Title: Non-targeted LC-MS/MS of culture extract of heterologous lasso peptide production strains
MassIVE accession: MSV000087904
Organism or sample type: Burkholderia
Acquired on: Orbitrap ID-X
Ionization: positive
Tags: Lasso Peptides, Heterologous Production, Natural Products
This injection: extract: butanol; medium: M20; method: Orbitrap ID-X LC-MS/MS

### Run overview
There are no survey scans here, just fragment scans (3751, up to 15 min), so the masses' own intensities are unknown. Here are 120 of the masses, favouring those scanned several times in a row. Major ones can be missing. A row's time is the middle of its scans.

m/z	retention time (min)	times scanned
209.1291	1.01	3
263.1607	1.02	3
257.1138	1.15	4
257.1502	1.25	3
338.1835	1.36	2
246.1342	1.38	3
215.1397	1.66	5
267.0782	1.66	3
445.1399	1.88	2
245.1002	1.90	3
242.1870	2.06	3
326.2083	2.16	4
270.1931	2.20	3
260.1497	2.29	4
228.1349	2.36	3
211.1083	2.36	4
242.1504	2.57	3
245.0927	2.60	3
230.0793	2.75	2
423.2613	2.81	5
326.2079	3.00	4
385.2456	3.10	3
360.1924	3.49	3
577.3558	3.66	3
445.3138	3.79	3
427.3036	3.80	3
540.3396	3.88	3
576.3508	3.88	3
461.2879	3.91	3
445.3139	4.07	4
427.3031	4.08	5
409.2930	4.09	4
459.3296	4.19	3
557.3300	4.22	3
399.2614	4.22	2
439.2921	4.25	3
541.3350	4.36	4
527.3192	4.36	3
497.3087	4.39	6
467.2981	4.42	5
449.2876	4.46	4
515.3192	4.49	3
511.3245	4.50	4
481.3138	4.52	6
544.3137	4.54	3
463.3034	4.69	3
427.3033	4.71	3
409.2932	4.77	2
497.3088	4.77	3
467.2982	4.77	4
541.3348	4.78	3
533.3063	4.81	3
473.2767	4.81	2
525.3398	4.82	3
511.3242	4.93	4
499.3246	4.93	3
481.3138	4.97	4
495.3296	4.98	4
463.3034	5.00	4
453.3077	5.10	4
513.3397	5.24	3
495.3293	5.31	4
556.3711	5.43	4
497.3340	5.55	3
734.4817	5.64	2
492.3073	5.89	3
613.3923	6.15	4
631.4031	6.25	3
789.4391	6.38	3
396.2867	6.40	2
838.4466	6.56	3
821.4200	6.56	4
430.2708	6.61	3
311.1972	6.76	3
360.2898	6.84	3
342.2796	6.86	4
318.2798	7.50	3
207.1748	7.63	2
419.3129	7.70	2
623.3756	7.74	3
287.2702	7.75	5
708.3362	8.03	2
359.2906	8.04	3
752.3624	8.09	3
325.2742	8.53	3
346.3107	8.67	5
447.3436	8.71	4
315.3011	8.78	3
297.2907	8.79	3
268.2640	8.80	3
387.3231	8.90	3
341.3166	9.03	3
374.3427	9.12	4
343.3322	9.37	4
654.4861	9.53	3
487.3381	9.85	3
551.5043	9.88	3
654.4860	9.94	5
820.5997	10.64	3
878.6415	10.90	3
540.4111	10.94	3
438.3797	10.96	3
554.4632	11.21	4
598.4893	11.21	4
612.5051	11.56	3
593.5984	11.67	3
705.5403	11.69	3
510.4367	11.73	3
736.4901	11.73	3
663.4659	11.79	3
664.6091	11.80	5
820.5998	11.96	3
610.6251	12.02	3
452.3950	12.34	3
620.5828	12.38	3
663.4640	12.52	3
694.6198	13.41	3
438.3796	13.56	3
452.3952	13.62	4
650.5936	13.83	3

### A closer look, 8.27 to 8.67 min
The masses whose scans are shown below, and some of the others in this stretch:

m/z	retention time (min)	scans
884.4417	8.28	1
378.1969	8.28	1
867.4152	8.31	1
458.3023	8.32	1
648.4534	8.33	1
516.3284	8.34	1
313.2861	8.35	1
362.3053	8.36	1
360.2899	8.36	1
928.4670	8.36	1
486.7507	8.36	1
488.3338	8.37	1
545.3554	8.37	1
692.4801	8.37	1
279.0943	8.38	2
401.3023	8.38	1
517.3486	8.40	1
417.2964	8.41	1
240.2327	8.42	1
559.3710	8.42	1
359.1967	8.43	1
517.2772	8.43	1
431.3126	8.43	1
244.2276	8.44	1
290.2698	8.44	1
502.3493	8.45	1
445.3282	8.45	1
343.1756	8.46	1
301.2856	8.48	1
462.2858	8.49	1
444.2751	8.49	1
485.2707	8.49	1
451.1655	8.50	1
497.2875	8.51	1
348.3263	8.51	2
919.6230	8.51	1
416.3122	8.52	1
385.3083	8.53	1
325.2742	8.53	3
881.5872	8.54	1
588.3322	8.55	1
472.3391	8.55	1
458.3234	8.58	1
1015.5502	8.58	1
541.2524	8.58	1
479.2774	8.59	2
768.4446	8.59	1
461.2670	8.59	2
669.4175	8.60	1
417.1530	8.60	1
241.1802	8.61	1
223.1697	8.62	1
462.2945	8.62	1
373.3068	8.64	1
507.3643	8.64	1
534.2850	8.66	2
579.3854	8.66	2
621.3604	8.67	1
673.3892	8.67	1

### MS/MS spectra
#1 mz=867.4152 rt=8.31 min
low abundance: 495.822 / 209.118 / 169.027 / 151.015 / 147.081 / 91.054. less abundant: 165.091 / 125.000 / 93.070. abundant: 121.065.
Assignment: By mass alone: 121.065 C8H9O+, 93.070 C7H9+. Formula: undetermined. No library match.

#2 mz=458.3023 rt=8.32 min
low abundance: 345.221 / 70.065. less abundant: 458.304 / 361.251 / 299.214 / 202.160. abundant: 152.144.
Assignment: Likely formula C26H39N3O4 ([M+H]+, ion C26H40N3O4+).
Peaks:
  m/z 152.144 C10H18N+
  m/z 202.160 C14H20N+
  m/z 361.251 C24H31N3+•
  m/z 458.304 C26H40N3O4+ (precursor)

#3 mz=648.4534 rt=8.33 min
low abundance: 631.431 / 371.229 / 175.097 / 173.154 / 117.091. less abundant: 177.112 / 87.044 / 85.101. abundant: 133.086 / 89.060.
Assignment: Tentatively CCCCCCOCCOCCOCCOCCOCCOCCOCCOCCOCCOCCOCCOCCO (C30H62O13, [M+NH4]+).
Chance of each structure for C30H62O13 [M+NH4]+:
  52% CCCCCCOCCOCCOCCOCCOCCOCCOCCOCCOCCOCCOCCOCCO
  3% CCC(C)CCOCCOCCOCCOCCOCCOCCOCCOCCOCCOCCOCCOCCO (in silico)
  45% not listed
Peaks:
  m/z 85.101 C6H13+
  m/z 87.044 C4H7O2+
  m/z 89.060 C4H9O2+
  m/z 117.091 C6H13O2+
  m/z 133.086 C6H13O3+
  m/z 173.154 C10H21O2+
  m/z 175.097 C8H15O4+
  m/z 177.112 C8H17O4+
  m/z 371.229 C16H35O9+

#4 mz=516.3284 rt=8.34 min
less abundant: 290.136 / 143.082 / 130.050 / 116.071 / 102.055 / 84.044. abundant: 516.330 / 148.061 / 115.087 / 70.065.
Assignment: Tentative composition C25H46N3O8+.
Peaks:
  m/z 70.065 C4H8N+
  m/z 84.044 C4H6NO+
  m/z 102.055 C4H8NO2+
  m/z 115.087 C5H11N2O+
  m/z 116.071 C5H10NO2+
  m/z 130.050 C5H8NO3+
  m/z 143.082 C6H11N2O2+
  m/z 148.061 C5H10NO4+
  m/z 290.136 C11H20N3O6+
  m/z 516.330 C25H46N3O8+ (precursor)

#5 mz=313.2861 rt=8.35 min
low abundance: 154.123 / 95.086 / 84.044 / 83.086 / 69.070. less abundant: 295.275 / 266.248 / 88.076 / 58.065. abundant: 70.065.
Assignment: The ion is C18H37N2O2+.
Peaks:
  m/z 58.065 C3H8N+
  m/z 69.070 C5H9+
  m/z 70.065 C4H8N+
  m/z 84.044 C4H6NO+
  m/z 88.076 C4H10NO+
  m/z 266.248 C17H32NO+
  m/z 295.275 C18H35N2O+

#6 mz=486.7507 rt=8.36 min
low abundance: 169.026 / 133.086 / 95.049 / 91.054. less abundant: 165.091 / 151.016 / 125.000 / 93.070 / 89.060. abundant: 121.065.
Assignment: By mass alone: 165.091 C10H13O2+, 133.086 C6H13O3+, 121.065 C8H9O+, 95.049 C6H7O+, 93.070 C7H9+, 91.054 C7H7+, 89.060 C4H9O2+. Formula: undetermined. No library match.

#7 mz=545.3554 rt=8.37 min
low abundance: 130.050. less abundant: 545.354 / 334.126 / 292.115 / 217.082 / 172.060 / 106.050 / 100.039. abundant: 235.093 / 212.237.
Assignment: By mass alone: 130.050 C5H8NO3+, 106.050 C3H8NO3+, 100.039 C4H6NO2+. Formula: undetermined. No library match.

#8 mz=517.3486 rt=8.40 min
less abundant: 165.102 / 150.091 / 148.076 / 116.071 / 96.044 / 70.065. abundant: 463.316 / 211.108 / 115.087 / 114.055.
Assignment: Likely formula C26H48N2O8 ([M+H]+, ion C26H49N2O8+).
Peaks:
  m/z 70.065 C4H8N+
  m/z 96.044 C5H6NO+
  m/z 114.055 C5H8NO2+
  m/z 115.087 C5H11N2O+
  m/z 116.071 C5H10NO2+
  m/z 148.076 C9H10NO+
  m/z 150.091 C9H12NO+
  m/z 165.102 C9H13N2O+
  m/z 211.108 C10H15N2O3+
  m/z 463.316 C26H43N2O5+

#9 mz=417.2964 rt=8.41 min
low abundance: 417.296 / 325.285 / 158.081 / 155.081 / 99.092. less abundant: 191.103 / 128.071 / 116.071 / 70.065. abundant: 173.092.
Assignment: Likely formula C21H40N2O6 ([M+H]+, ion C21H41N2O6+).
Peaks:
  m/z 70.065 C4H8N+
  m/z 99.092 C5H11N2+
  m/z 116.071 C5H10NO2+
  m/z 128.071 C6H10NO2+
  m/z 155.081 C7H11N2O2+
  m/z 173.092 C7H13N2O3+
  m/z 191.103 C7H15N2O4+
  m/z 417.296 C21H41N2O6+ (precursor)

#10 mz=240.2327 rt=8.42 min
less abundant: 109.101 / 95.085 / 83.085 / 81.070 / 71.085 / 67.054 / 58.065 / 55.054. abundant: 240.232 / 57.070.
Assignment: The ion is C15H30NO+.
Peaks:
  m/z 55.054 C4H7+
  m/z 57.070 C4H9+
  m/z 58.065 C3H8N+
  m/z 67.054 C5H7+
  m/z 71.085 C5H11+
  m/z 81.070 C6H9+
  m/z 83.085 C6H11+
  m/z 95.085 C7H11+
  m/z 109.101 C8H13+
  m/z 240.232 C15H30NO+ (precursor)

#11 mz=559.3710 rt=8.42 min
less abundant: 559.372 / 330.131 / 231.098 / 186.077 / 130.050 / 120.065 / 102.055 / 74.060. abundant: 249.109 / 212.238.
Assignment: Likely formula C27H50N4O8 ([M+H]+, ion C27H51N4O8+).
Peaks:
  m/z 74.060 C3H8NO+
  m/z 102.055 C4H8NO2+
  m/z 120.065 C4H10NO3+
  m/z 130.050 C5H8NO3+
  m/z 186.077 C8H12NO4+
  m/z 212.238 C14H30N+
  m/z 231.098 C9H15N2O5+
  m/z 249.109 C9H17N2O6+
  m/z 559.372 C27H51N4O8+ (precursor)

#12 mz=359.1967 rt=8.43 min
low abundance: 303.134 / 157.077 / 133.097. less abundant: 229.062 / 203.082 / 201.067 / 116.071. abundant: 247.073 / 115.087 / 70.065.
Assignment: Formula candidates: C20H27N2O4+ 0.83. The first would be C20H26N2O4 as [M+H]+. Under C20H27N2O4+: fragments: 303.134 C16H19N2O4+, 247.073 C12H11N2O4+, 229.062 C12H9N2O3+, 203.082 C11H11N2O2+, 201.067 C11H9N2O2+, 157.077 C10H9N2+, 116.071 C5H10NO2+, 115.087 C5H11N2O+, 70.065 C4H8N+. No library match.

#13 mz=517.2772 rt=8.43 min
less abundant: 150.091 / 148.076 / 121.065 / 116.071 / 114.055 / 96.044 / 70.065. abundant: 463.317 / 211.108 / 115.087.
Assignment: By mass alone: 150.091 C9H12NO+, 121.065 C8H9O+, 116.071 C5H10NO2+, 115.087 C5H11N2O+, 114.055 C5H8NO2+, 96.044 C5H6NO+, 70.065 C4H8N+. Formula: undetermined. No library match.

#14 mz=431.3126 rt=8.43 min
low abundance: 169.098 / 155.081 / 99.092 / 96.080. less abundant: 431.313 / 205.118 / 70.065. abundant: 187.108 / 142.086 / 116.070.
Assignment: Likely formula C22H42N2O6 ([M+H]+, ion C22H43N2O6+).
Peaks:
  m/z 70.065 C4H8N+
  m/z 96.080 C6H10N+
  m/z 99.092 C5H11N2+
  m/z 116.070 C5H10NO2+
  m/z 142.086 C7H12NO2+
  m/z 155.081 C7H11N2O2+
  m/z 169.098 C8H13N2O2+
  m/z 187.108 C8H15N2O3+
  m/z 205.118 C8H17N2O4+
  m/z 431.313 C22H43N2O6+ (precursor)

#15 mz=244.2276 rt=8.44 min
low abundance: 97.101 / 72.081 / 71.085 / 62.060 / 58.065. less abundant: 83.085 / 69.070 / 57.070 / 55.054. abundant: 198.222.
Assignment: Tentatively 2-Amino-tetradecanoic acid, CCCCCCCCCCCCC(N)C(=O)O or a related isomer (C14H29NO2, [M+H]+).
Peaks:
  m/z 55.054 C4H7+
  m/z 57.070 C4H9+
  m/z 69.070 C5H9+
  m/z 72.081 C4H10N+
  m/z 83.085 C6H11+
  m/z 97.101 C7H13+
  m/z 198.222 C13H28N+

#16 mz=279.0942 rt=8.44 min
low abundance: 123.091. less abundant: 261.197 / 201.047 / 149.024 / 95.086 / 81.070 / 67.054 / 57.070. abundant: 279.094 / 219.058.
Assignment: Tentative composition C18H16OP+. This scan alone may not settle the call.

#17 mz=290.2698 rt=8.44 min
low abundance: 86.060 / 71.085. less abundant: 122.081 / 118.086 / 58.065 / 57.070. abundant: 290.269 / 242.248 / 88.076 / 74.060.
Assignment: The ion is C16H36NO3+. Class: Organonitrogen compounds.
Peaks:
  m/z 57.070 C4H9+
  m/z 58.065 C3H8N+
  m/z 71.085 C5H11+
  m/z 74.060 C3H8NO+
  m/z 86.060 C4H8NO+
  m/z 88.076 C4H10NO+
  m/z 118.086 C5H12NO2+
  m/z 122.081 C4H12NO3+
  m/z 242.248 C15H32NO+
  m/z 290.269 C16H36NO3+ (precursor)

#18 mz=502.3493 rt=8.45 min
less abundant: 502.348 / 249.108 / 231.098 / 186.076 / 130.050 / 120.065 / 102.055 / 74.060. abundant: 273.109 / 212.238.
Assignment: By mass alone: 130.050 C5H8NO3+, 120.065 C4H10NO3+, 102.055 C4H8NO2+, 74.060 C3H8NO+. Formula: undetermined. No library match.

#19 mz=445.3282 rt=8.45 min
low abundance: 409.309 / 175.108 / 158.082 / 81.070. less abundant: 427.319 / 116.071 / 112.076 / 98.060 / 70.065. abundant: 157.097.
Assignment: Tentative composition C23H45N2O6+.
Peaks:
  m/z 70.065 C4H8N+
  m/z 81.070 C6H9+
  m/z 98.060 C5H8NO+
  m/z 112.076 C6H10NO+
  m/z 116.071 C5H10NO2+
  m/z 157.097 C7H13N2O2+
  m/z 158.082 C7H12NO3+
  m/z 175.108 C7H15N2O3+

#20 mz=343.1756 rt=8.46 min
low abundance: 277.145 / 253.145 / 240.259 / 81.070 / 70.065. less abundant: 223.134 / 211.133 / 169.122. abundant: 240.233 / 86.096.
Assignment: Losses from the precursor: C5H8O4 to 211.133. By mass alone: 169.122 C10H17O2+, 86.096 C5H12N+, 70.065 C4H8N+. Formula: undetermined. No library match.

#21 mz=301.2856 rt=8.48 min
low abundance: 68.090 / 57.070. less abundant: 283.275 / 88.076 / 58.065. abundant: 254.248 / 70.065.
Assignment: Likely formula C17H36N2O2 ([M+H]+, ion C17H37N2O2+).
Peaks:
  m/z 57.070 C4H9+
  m/z 58.065 C3H8N+
  m/z 70.065 C4H8N+
  m/z 88.076 C4H10NO+
  m/z 254.248 C16H32NO+
  m/z 283.275 C17H35N2O+

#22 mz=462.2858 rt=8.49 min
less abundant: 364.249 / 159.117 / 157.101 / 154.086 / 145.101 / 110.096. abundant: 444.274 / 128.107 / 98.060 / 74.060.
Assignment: The ion is C26H40NO6+.
Peaks:
  m/z 74.060 C3H8NO+
  m/z 98.060 C5H8NO+
  m/z 110.096 C7H12N+
  m/z 128.107 C7H14NO+
  m/z 145.101 C11H13+
  m/z 154.086 C8H12NO2+
  m/z 157.101 C12H13+
  m/z 159.117 C12H15+
  m/z 364.249 C21H34NO4+
  m/z 444.274 C26H38NO5+

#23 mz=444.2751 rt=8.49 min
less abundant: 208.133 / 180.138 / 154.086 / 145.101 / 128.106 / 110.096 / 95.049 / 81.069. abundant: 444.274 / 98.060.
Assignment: The ion is C26H38NO5+.
Peaks:
  m/z 81.069 C6H9+
  m/z 95.049 C6H7O+
  m/z 98.060 C5H8NO+
  m/z 110.096 C7H12N+
  m/z 128.106 C7H14NO+
  m/z 145.101 C11H13+
  m/z 154.086 C8H12NO2+
  m/z 180.138 C11H18NO+
  m/z 208.133 C12H18NO2+
  m/z 444.274 C26H38NO5+ (precursor)

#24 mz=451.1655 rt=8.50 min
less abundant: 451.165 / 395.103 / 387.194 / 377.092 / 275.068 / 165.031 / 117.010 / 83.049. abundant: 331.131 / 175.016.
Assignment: Tentative composition C19H33O8P2+.
Peaks:
  m/z 83.049 C5H7O+
  m/z 165.031 C5H10O4P+
  m/z 175.016 C6H8O4P+
  m/z 377.092 C15H23O7P2+
  m/z 395.103 C15H25O8P2+
  m/z 451.165 C19H33O8P2+ (precursor)

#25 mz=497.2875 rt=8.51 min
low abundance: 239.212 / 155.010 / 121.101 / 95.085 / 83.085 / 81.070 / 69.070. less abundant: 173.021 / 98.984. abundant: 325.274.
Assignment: Likely formula C23H45O9P ([M+H]+, ion C23H46O9P+). Class: Glycerophospholipids.
Peaks:
  m/z 69.070 C5H9+
  m/z 81.070 C6H9+
  m/z 83.085 C6H11+
  m/z 95.085 C7H11+
  m/z 98.984 H4O4P+
  m/z 121.101 C9H13+
  m/z 155.010 C3H8O5P+
  m/z 173.021 C3H10O6P+
  m/z 325.274 C20H37O3+

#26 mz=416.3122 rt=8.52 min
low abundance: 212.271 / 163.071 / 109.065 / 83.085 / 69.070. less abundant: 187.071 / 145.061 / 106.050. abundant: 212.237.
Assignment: Formula candidates: C21H42N3O5+ 0.75. The first would be C21H41N3O5 as [M+H]+. Under C21H42N3O5+: fragment formulas: 212.237 C14H30N+, 187.071 C7H11N2O4+, 163.071 C5H11N2O4+, 145.061 C5H9N2O3+, 106.050 C3H8NO3+. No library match.

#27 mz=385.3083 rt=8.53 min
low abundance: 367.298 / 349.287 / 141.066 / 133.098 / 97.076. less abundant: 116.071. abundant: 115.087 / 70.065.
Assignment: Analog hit: FA 16:1 amide of ornithine | [M+H]+ | delta +15.9949 | +O. Ion C21H41N2O4+, neutral C21H40N2O4. Suggests an extra oxygen (hydroxylated or oxidized form).
Peaks:
  m/z 70.065 C4H8N+
  m/z 97.076 C5H9N2+
  m/z 115.087 C5H11N2O+
  m/z 116.071 C5H10NO2+
  m/z 133.098 C5H13N2O2+

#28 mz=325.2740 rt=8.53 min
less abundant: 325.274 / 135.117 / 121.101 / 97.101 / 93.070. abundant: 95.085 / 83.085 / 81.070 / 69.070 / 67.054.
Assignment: The ion is C20H37O3+.
Peaks:
  m/z 67.054 C5H7+
  m/z 69.070 C5H9+
  m/z 81.070 C6H9+
  m/z 83.085 C6H11+
  m/z 93.070 C7H9+
  m/z 95.085 C7H11+
  m/z 97.101 C7H13+
  m/z 121.101 C9H13+
  m/z 135.117 C10H15+
  m/z 325.274 C20H37O3+ (precursor)

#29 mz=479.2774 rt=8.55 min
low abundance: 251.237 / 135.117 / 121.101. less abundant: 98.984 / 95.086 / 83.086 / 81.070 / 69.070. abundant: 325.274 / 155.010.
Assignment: The ion is C23H44O8P+. Class: Glycerophospholipids.
Peaks:
  m/z 69.070 C5H9+
  m/z 81.070 C6H9+
  m/z 83.086 C6H11+
  m/z 95.086 C7H11+
  m/z 98.984 H4O4P+
  m/z 121.101 C9H13+
  m/z 135.117 C10H15+
  m/z 155.010 C3H8O5P+
  m/z 251.237 C17H31O+
  m/z 325.274 C20H37O3+

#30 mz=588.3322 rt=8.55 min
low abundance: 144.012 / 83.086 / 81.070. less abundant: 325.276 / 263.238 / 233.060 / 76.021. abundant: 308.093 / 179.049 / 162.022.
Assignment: Likely formula C28H49N3O8S ([M+H]+, ion C28H50N3O8S+).
Peaks:
  m/z 76.021 C2H6NS+
  m/z 81.070 C6H9+
  m/z 83.086 C6H11+
  m/z 144.012 C5H6NO2S+
  m/z 162.022 C5H8NO3S+
  m/z 263.238 C18H31O+
  m/z 325.276 C23H35N+•

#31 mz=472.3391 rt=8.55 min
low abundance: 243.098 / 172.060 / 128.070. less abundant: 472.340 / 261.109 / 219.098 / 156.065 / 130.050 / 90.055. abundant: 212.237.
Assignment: By mass alone: 156.065 C7H10NO3+, 130.050 C5H8NO3+, 90.055 C3H8NO2+. Formula: undetermined. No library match.

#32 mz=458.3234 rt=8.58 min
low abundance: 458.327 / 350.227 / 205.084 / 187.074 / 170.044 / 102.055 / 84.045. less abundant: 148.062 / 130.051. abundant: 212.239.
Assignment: By mass alone: 102.055 C4H8NO2+, 84.045 C4H6NO+. Formula: undetermined. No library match.

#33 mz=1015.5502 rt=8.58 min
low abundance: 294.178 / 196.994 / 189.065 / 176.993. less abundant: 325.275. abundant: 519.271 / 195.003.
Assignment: Comes out with scan 25, and together they fit one molecule, C23H45O9P, as [M+H]+ there and [2M+Na]+ here. Probably LPG 17:1, C23H45O9P, as [2M+Na]+. Another ion of the same compound would help confirm this.
Peaks:
  m/z 176.993 C3H7NaO5P+
  m/z 189.065 C6H15NaO3P+
  m/z 195.003 C3H9NaO6P+
  m/z 325.275 C20H37O3+

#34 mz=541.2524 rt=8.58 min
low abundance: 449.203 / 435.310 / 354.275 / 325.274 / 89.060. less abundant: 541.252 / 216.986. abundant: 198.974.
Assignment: Appears at about the same time as scan 33, and together they fit one molecule, C23H45O9P, as [2M+Na]+ there and [M+2Na-H]+ here. From this scan alone: Formula candidates: C27H38N2NaO8+ 0.21. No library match.

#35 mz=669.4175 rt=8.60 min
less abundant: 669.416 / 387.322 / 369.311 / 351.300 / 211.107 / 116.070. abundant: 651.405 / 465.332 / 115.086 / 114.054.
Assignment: Losses from the precursor: H2O to 651.405. Formula candidates: C31H61N2O13+ 0.72. The first would be C31H60N2O13 as [M+H]+. Under C31H61N2O13+: assigned product ions: 651.405 C31H59N2O12+, 387.322 C21H43N2O4+, 369.311 C21H41N2O3+, 351.300 C21H39N2O2+, 211.107 C10H15N2O3+, 116.070 C5H10NO2+, 115.086 C5H11N2O+, 114.054 C5H8NO2+. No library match.

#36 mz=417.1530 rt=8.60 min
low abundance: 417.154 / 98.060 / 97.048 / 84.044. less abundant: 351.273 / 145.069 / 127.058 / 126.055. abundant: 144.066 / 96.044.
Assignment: By mass alone: 144.066 C6H10NO3+, 126.055 C6H8NO2+, 98.060 C5H8NO+, 84.044 C4H6NO+. Formula: undetermined. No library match.

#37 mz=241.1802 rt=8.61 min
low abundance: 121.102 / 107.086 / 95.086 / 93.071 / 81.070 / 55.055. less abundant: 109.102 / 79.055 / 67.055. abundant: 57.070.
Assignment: Likely formula C14H24O3 ([M+H]+, ion C14H25O3+).
Peaks:
  m/z 55.055 C4H7+
  m/z 57.070 C4H9+
  m/z 67.055 C5H7+
  m/z 79.055 C6H7+
  m/z 81.070 C6H9+
  m/z 93.071 C7H9+
  m/z 95.086 C7H11+
  m/z 107.086 C8H11+
  m/z 109.102 C8H13+
  m/z 121.102 C9H13+

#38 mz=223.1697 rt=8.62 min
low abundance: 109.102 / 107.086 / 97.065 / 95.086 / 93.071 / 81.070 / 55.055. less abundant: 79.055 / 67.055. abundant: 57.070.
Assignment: Elutes with scan 37, and the two masses fit one molecule, C14H24O3, as [M+H]+ there and [M+H-H2O]+ here. So this ion is probably C14H23O2+.
Peaks:
  m/z 55.055 C4H7+
  m/z 57.070 C4H9+
  m/z 67.055 C5H7+
  m/z 79.055 C6H7+
  m/z 81.070 C6H9+
  m/z 93.071 C7H9+
  m/z 95.086 C7H11+
  m/z 97.065 C6H9O+
  m/z 107.086 C8H11+
  m/z 109.102 C8H13+

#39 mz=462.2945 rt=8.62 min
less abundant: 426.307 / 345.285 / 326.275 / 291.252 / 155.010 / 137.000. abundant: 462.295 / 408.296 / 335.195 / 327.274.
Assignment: Formula: undetermined. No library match.

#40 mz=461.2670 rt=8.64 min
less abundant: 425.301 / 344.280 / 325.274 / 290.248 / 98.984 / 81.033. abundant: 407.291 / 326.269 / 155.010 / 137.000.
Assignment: Elutes with scan 33, and the two masses fit one molecule, C23H45O9P, as [2M+Na]+ there and [M+H-2H2O]+ here. The ion is then C23H42O7P+.

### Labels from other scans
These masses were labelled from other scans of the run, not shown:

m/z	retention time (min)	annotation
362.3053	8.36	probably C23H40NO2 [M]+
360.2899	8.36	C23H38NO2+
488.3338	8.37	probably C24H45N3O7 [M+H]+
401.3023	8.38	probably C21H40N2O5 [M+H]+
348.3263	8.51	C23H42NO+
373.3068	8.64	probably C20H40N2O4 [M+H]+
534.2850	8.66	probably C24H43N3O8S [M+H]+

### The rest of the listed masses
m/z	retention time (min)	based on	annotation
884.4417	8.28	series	probably a PEG-type polymer or detergent, in a series 44.026 Da apart in neutral mass
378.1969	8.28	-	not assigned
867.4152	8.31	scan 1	not assigned
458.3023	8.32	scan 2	probably C26H39N3O4 [M+H]+
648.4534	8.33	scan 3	tentatively CCCCCCOCCOCCOCCOCCOCCOCCOCCOCCOCCOCCOCCOCCO, C30H62O13 [M+NH4]+, usually a lab contaminant
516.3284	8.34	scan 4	tentatively C25H46N3O8+
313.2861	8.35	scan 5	C18H37N2O2+
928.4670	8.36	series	probably a PEG-type polymer or detergent, in a series 44.026 Da apart in neutral mass
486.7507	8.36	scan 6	not assigned
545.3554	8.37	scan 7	not assigned
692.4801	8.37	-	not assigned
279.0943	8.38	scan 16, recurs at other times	tentatively C18H16OP+ (perhaps background, or a peak's tail)
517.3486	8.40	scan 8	probably C26H48N2O8 [M+H]+
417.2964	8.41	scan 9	probably C21H40N2O6 [M+H]+
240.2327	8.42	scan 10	C15H30NO+
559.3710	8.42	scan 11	probably C27H50N4O8 [M+H]+
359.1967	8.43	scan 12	not assigned
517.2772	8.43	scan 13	not assigned
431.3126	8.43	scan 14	probably C22H42N2O6 [M+H]+
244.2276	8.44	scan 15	tentatively 2-Amino-tetradecanoic acid or an isomer, C14H29NO2 [M+H]+
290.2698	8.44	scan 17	C16H36NO3+
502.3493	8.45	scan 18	not assigned
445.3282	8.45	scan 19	tentatively C23H45N2O6+
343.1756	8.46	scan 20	not assigned
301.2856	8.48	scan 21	probably C17H36N2O2 [M+H]+
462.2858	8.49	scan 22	C26H40NO6+
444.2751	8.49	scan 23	C26H38NO5+
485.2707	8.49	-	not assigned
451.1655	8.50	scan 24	tentatively C19H33O8P2+
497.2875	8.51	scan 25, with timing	probably [M+H]+ of the molecule that gives 1015.5502 (likely LPG 17:1)
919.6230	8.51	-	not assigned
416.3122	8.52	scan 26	not assigned
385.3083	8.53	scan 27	probably C21H40N2O4 [M+H]+
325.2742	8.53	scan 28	C20H37O3+
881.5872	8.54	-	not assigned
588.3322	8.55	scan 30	probably C28H49N3O8S [M+H]+
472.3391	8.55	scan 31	not assigned
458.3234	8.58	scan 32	not assigned
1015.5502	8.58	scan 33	likely LPG 17:1, C23H45O9P [2M+Na]+
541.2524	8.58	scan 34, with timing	probably [M+2Na-H]+ of the molecule that gives 1015.5502 (likely LPG 17:1)
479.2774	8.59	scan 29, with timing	probably [M+H-H2O]+ of the molecule that gives 1015.5502 (likely LPG 17:1)
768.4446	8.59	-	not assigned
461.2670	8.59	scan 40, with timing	probably [M+H-2H2O]+ of the molecule that gives 1015.5502 (likely LPG 17:1)
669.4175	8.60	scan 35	not assigned
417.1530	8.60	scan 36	not assigned
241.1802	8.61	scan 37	probably C14H24O3 [M+H]+
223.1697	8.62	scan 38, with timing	probably [M+H-H2O]+ of the molecule that gives 241.1802 (C14H24O3)
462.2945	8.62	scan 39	not assigned
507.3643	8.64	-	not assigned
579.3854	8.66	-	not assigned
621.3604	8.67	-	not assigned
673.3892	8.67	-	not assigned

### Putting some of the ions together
- At 8.58 min, 5 masses probably come from one molecule, likely LPG 17:1 (C23H45O9P): 1015.5502 [2M+Na]+, 497.2875 [M+H]+, 479.2774 [M+H-H2O]+, 461.2670 [M+H-2H2O]+ and 541.2524 [M+2Na-H]+.
- At 8.61 min, 2 masses probably come from one molecule, C14H24O3: 241.1802 [M+H]+ and 223.1697 [M+H-H2O]+.